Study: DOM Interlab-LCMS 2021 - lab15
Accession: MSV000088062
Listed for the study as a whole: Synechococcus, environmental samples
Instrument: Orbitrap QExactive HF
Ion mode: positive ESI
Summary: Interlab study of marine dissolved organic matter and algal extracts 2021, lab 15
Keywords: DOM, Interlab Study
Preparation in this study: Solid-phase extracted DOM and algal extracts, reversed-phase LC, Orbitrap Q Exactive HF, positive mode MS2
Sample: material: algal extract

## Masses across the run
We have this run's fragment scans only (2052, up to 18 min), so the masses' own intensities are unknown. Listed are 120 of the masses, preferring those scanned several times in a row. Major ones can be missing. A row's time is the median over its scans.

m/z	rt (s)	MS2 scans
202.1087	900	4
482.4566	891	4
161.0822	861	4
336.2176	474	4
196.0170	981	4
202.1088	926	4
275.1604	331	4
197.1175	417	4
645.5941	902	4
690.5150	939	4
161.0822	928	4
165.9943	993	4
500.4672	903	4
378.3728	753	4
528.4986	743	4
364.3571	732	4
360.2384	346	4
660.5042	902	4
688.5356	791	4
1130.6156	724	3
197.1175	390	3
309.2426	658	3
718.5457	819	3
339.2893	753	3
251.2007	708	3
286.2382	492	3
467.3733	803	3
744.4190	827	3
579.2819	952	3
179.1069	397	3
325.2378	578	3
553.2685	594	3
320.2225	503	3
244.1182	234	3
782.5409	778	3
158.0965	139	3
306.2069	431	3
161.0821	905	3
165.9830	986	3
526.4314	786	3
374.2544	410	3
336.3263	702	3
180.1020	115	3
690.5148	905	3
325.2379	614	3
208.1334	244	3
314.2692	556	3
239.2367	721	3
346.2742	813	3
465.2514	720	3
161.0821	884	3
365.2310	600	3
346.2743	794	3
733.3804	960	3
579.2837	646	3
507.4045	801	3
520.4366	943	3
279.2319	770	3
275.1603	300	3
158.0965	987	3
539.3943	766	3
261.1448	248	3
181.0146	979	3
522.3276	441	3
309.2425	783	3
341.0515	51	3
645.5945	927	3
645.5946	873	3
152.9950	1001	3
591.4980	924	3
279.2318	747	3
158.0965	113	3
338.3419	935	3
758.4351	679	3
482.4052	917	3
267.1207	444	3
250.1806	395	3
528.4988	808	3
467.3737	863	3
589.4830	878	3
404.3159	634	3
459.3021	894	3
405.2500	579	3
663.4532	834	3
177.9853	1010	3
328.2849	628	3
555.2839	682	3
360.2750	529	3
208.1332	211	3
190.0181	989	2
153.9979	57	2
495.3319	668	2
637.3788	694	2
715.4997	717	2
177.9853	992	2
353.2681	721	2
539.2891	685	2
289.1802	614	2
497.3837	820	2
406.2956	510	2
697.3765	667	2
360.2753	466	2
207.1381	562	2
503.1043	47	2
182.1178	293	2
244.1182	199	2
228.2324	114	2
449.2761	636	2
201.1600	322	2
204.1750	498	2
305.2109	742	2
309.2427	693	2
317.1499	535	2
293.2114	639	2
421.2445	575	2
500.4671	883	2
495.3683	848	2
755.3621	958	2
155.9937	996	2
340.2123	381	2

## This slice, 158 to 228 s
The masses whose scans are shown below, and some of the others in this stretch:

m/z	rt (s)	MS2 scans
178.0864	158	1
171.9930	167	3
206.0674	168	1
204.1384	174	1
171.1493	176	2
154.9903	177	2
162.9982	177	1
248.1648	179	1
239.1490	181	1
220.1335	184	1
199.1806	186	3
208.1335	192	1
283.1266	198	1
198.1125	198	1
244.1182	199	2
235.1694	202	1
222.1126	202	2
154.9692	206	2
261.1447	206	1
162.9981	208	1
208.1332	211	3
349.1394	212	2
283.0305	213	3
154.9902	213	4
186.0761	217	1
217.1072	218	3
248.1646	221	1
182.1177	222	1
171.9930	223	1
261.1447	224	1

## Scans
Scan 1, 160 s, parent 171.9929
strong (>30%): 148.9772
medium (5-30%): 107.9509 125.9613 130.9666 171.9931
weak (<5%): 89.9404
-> Reads as inorganic or metal-containing ion.

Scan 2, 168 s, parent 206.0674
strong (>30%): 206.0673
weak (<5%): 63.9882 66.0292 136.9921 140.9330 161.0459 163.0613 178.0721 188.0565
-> Ion formula probably C8H8N5O2+.
Peak formulas, by exact mass:
206.0673 C8H8N5O2+ (precursor)
188.0565 C8H6N5O+
178.0721 C7H8N5O+
163.0613 C7H7N4O+
161.0459 C7H5N4O+

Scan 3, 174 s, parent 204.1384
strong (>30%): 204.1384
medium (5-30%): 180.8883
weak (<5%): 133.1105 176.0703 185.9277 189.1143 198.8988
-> Reads as inorganic or metal-containing ion.

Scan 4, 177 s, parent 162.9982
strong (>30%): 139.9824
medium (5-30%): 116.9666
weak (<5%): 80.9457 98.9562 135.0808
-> Reads as inorganic or metal-containing ion.

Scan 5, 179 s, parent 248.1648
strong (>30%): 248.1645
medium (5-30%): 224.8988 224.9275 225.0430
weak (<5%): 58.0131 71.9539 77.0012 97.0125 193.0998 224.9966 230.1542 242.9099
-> Ion formula probably C15H22NO2+. Another ion of the same compound would help confirm this.

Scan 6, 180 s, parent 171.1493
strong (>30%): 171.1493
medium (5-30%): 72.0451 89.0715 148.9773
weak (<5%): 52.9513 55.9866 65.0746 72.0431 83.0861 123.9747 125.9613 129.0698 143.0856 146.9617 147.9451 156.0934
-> [M+H]+ of C9H18N2O; best candidate, uncertain: 3-Cyclohexyl-1,1-dimethylurea, CN(C)C(=O)NC1CCCCC1.
Peak formulas, by exact mass:
171.1493 C9H19N2O+ (precursor)
89.0715 C3H9N2O+
83.0861 C6H11+
72.0451 C3H6NO+
Chance of each structure for C9H18N2O [M+H]+:
3-Cyclohexyl-1,1-dimethylurea, CN(C)C(=O)NC1CCCCC1 54%
something else 46%

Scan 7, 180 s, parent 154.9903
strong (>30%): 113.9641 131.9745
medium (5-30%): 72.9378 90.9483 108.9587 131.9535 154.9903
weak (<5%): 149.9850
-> Reads as inorganic or metal-containing ion.

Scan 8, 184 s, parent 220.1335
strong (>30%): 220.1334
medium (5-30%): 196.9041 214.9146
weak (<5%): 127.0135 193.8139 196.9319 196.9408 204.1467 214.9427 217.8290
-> Ion formula C13H18NO2+; adduct and structure open. This scan alone may not settle the call.

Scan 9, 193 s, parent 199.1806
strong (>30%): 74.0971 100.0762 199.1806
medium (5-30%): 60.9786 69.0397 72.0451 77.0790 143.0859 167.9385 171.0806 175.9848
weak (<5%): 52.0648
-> C11H23N2O+; most likely C11H22N2O as [M+H]+. No structure assigned. This scan alone may not settle the call.
Peak formulas, by exact mass:
199.1806 C11H23N2O+ (precursor)
100.0762 C5H10NO+
74.0971 C4H12N+
72.0451 C3H6NO+
Chance of each structure for C11H22N2O [M+H]+:
3-cyclohexyl-1,1-diethylurea, CCN(CC)C(=O)NC1CCCCC1 19%
something else 81%

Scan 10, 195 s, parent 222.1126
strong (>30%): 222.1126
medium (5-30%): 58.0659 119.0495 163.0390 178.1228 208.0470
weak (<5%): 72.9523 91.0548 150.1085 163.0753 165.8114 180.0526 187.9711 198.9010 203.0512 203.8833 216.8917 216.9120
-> Ion formula C12H16NO3+; adduct and structure open.
Peak formulas, by exact mass:
222.1126 C12H16NO3+ (precursor)
178.1228 C11H16NO+
163.0753 C10H11O2+
163.0390 C9H7O3+
119.0495 C8H7O+
91.0548 C7H7+
58.0659 C3H8N+

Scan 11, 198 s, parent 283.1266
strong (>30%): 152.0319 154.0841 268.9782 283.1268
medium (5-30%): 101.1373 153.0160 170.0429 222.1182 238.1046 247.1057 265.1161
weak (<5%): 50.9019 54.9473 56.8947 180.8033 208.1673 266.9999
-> [M+Na]+ of C11H20N2O5; a weak lead is gamma-Glutamylleucine, CC(C)CC(NC(=O)CCC(N)C(=O)O)C(=O)O or something close to it.
Peak formulas, by exact mass:
283.1268 C11H20N2NaO5+ (precursor)
265.1161 C11H18N2NaO4+
170.0429 C5H9NNaO4+
154.0841 C6H13NNaO2+
153.0160 C5H6NaO4+
152.0319 C5H7NNaO3+
Chance of each structure for C11H20N2O5 [M+Na]+:
gamma-Glutamylleucine, CC(C)CC(NC(=O)CCC(N)C(=O)O)C(=O)O 7%
gamma-Glu-Ile, CCC(C)C(NC(=O)CCC(N)C(=O)O)C(=O)O 5%
something else 88%

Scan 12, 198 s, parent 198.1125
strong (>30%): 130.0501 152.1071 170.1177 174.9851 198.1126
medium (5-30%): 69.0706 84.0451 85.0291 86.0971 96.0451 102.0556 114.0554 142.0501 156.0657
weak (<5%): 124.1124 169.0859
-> Ion formula C10H16NO3+; adduct and structure open. Likely class: Carboxylic acids and derivatives.
Peak formulas, by exact mass:
198.1126 C10H16NO3+ (precursor)
170.1177 C9H16NO2+
156.0657 C7H10NO3+
152.1071 C9H14NO+
142.0501 C6H8NO3+
130.0501 C5H8NO3+
114.0554 C5H8NO2+
102.0556 C4H8NO2+
96.0451 C5H6NO+
86.0971 C5H12N+
85.0291 C4H5O2+
84.0451 C4H6NO+
69.0706 C5H9+

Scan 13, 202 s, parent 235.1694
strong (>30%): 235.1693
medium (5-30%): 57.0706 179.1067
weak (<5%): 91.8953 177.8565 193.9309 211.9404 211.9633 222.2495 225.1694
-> C15H23O2+; most likely C15H22O2 as [M+H]+. No structure assigned.
Peak formulas, by exact mass:
235.1693 C15H23O2+ (precursor)
179.1067 C11H15O2+
57.0706 C4H9+
Chance of each structure for C15H22O2 [M+H]+:
3,5-Ditert-butyl-4-hydroxybenzaldehyde, CC(C)(C)c1cc(C=O)cc(C(C)(C)C)c1O 34%
3,5-Di-tert-butylsalicylaldehyde, CC(C)(C)c1cc(C=O)c(O)c(C(C)(C)C)c1 6%
something else 60%

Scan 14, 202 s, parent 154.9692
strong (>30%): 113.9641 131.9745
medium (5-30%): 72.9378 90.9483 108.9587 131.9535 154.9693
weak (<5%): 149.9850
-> Reads as inorganic or metal-containing ion.

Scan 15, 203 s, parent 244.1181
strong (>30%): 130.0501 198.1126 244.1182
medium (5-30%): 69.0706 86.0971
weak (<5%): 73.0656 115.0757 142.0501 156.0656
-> Ion formula C11H18NO5+; adduct and structure open.
Peak formulas, by exact mass:
244.1182 C11H18NO5+ (precursor)
198.1126 C10H16NO3+
142.0501 C6H8NO3+
130.0501 C5H8NO3+
86.0971 C5H12N+
69.0706 C5H9+

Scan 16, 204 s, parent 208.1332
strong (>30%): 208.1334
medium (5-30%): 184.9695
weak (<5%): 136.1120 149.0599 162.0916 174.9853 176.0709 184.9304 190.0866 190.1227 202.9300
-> Ion formula probably C12H18NO2+. This spectrum alone may not be enough to confirm it.

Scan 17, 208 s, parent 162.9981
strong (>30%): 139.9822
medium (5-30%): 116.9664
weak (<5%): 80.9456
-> Reads as inorganic or metal-containing ion.

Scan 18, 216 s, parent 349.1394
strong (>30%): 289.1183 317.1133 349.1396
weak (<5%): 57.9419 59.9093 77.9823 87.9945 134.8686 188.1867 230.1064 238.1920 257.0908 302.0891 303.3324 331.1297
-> C17H21N2O6+; most likely C17H20N2O6 as [M+H]+. No structure assigned.
Peak formulas, by exact mass:
349.1396 C17H21N2O6+ (precursor)
317.1133 C16H17N2O5+
289.1183 C15H17N2O4+

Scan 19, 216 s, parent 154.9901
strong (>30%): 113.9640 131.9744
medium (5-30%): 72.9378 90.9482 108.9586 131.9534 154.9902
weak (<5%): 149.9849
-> Reads as inorganic or metal-containing ion.

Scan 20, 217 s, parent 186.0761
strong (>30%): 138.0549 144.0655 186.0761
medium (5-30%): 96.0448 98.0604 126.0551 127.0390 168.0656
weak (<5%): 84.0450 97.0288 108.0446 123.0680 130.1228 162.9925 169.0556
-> Ion formula C8H12NO4+; adduct and structure open.
Peak formulas, by exact mass:
186.0761 C8H12NO4+ (precursor)
168.0656 C8H10NO3+
144.0655 C6H10NO3+
138.0549 C7H8NO2+
127.0390 C6H7O3+
126.0551 C6H8NO2+
98.0604 C5H8NO+
96.0448 C5H6NO+

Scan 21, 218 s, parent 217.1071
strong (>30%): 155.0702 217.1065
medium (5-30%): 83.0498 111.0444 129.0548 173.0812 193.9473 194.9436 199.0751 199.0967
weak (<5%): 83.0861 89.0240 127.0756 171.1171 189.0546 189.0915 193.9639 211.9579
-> C10H17O5+; most likely C10H16O5 as [M+H]+. No structure assigned.
Peak formulas, by exact mass:
217.1065 C10H17O5+ (precursor)
199.0967 C10H15O4+
173.0812 C8H13O4+
155.0702 C8H11O3+
129.0548 C6H9O3+
111.0444 C6H7O2+
83.0498 C5H7O+

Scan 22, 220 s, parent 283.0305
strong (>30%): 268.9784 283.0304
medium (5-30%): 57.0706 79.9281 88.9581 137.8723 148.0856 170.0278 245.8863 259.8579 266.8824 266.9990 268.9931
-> Reads as inorganic or metal-containing ion.

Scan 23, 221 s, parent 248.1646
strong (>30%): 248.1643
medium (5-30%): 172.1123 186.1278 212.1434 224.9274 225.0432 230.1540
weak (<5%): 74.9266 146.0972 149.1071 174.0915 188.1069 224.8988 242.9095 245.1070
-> C15H22NO2+; most likely C15H21NO2 as [M+H]+. No structure assigned.
Peak formulas, by exact mass:
248.1643 C15H22NO2+ (precursor)
230.1540 C15H20NO+
212.1434 C15H18N+
188.1069 C12H14NO+
186.1278 C13H16N+
174.0915 C11H12NO+
172.1123 C12H14N+
146.0972 C10H12N+

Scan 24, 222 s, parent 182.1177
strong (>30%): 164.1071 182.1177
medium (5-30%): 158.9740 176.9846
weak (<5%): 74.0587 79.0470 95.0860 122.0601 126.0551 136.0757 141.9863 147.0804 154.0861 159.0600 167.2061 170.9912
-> C10H16NO2+; most likely C10H15NO2 as [M+H]+. No structure assigned.

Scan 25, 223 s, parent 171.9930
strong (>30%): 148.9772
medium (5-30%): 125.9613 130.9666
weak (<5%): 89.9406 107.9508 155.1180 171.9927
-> Reads as inorganic or metal-containing ion.

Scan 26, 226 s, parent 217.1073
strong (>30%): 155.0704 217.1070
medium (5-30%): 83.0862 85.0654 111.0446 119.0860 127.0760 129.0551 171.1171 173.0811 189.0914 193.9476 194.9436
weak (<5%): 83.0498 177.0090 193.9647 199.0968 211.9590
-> C10H17O5+; most likely C10H16O5 as [M+H]+. No structure assigned.
Peak formulas, by exact mass:
217.1070 C10H17O5+ (precursor)
199.0968 C10H15O4+
173.0811 C8H13O4+
155.0704 C8H11O3+
129.0551 C6H9O3+
127.0760 C7H11O2+
119.0860 C9H11+
111.0446 C6H7O2+
85.0654 C5H9O+
83.0862 C6H11+
83.0498 C5H7O+

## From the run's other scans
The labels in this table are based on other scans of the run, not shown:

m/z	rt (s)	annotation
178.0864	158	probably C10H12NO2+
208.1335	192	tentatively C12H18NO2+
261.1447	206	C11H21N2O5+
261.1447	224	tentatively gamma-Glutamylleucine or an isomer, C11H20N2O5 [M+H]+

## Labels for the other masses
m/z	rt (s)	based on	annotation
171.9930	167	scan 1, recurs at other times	probably an inorganic or metal-containing ion (perhaps background, or a peak's tail)
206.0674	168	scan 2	tentatively C8H8N5O2+
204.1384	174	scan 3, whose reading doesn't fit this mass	unlabelled
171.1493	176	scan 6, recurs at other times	tentatively 3-Cyclohexyl-1,1-dimethylurea, C9H18N2O [M+H]+ (perhaps background, or a peak's tail)
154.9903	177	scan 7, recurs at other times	probably an inorganic or metal-containing ion (perhaps background, or a peak's tail)
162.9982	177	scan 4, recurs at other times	probably an inorganic or metal-containing ion (perhaps background, or a peak's tail)
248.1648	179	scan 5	tentatively C15H22NO2+
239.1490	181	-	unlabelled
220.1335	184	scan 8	probably C13H18NO2+
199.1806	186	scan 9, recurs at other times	probably C11H22N2O [M+H]+ (perhaps background, or a peak's tail)
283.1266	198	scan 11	tentatively gamma-Glutamylleucine or an isomer, C11H20N2O5 [M+Na]+
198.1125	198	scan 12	C10H16NO3+
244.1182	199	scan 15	C11H18NO5+
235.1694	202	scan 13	probably C15H22O2 [M+H]+
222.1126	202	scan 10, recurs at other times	C12H16NO3+ (perhaps background, or a peak's tail)
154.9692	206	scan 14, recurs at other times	probably an inorganic or metal-containing ion (perhaps background, or a peak's tail)
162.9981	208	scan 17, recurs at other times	probably an inorganic or metal-containing ion (perhaps background, or a peak's tail)
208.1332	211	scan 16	tentatively C12H18NO2+
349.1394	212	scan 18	probably C17H20N2O6 [M+H]+
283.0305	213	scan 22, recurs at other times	probably an inorganic or metal-containing ion (perhaps background, or a peak's tail)
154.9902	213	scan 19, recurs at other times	probably an inorganic or metal-containing ion (perhaps background, or a peak's tail)
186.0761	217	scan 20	C8H12NO4+
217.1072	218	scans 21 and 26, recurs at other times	probably C10H16O5 [M+H]+ (perhaps background, or a peak's tail)
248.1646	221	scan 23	probably C15H21NO2 [M+H]+
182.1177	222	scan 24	probably C10H15NO2 [M+H]+
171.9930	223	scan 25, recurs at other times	probably an inorganic or metal-containing ion (perhaps background, or a peak's tail)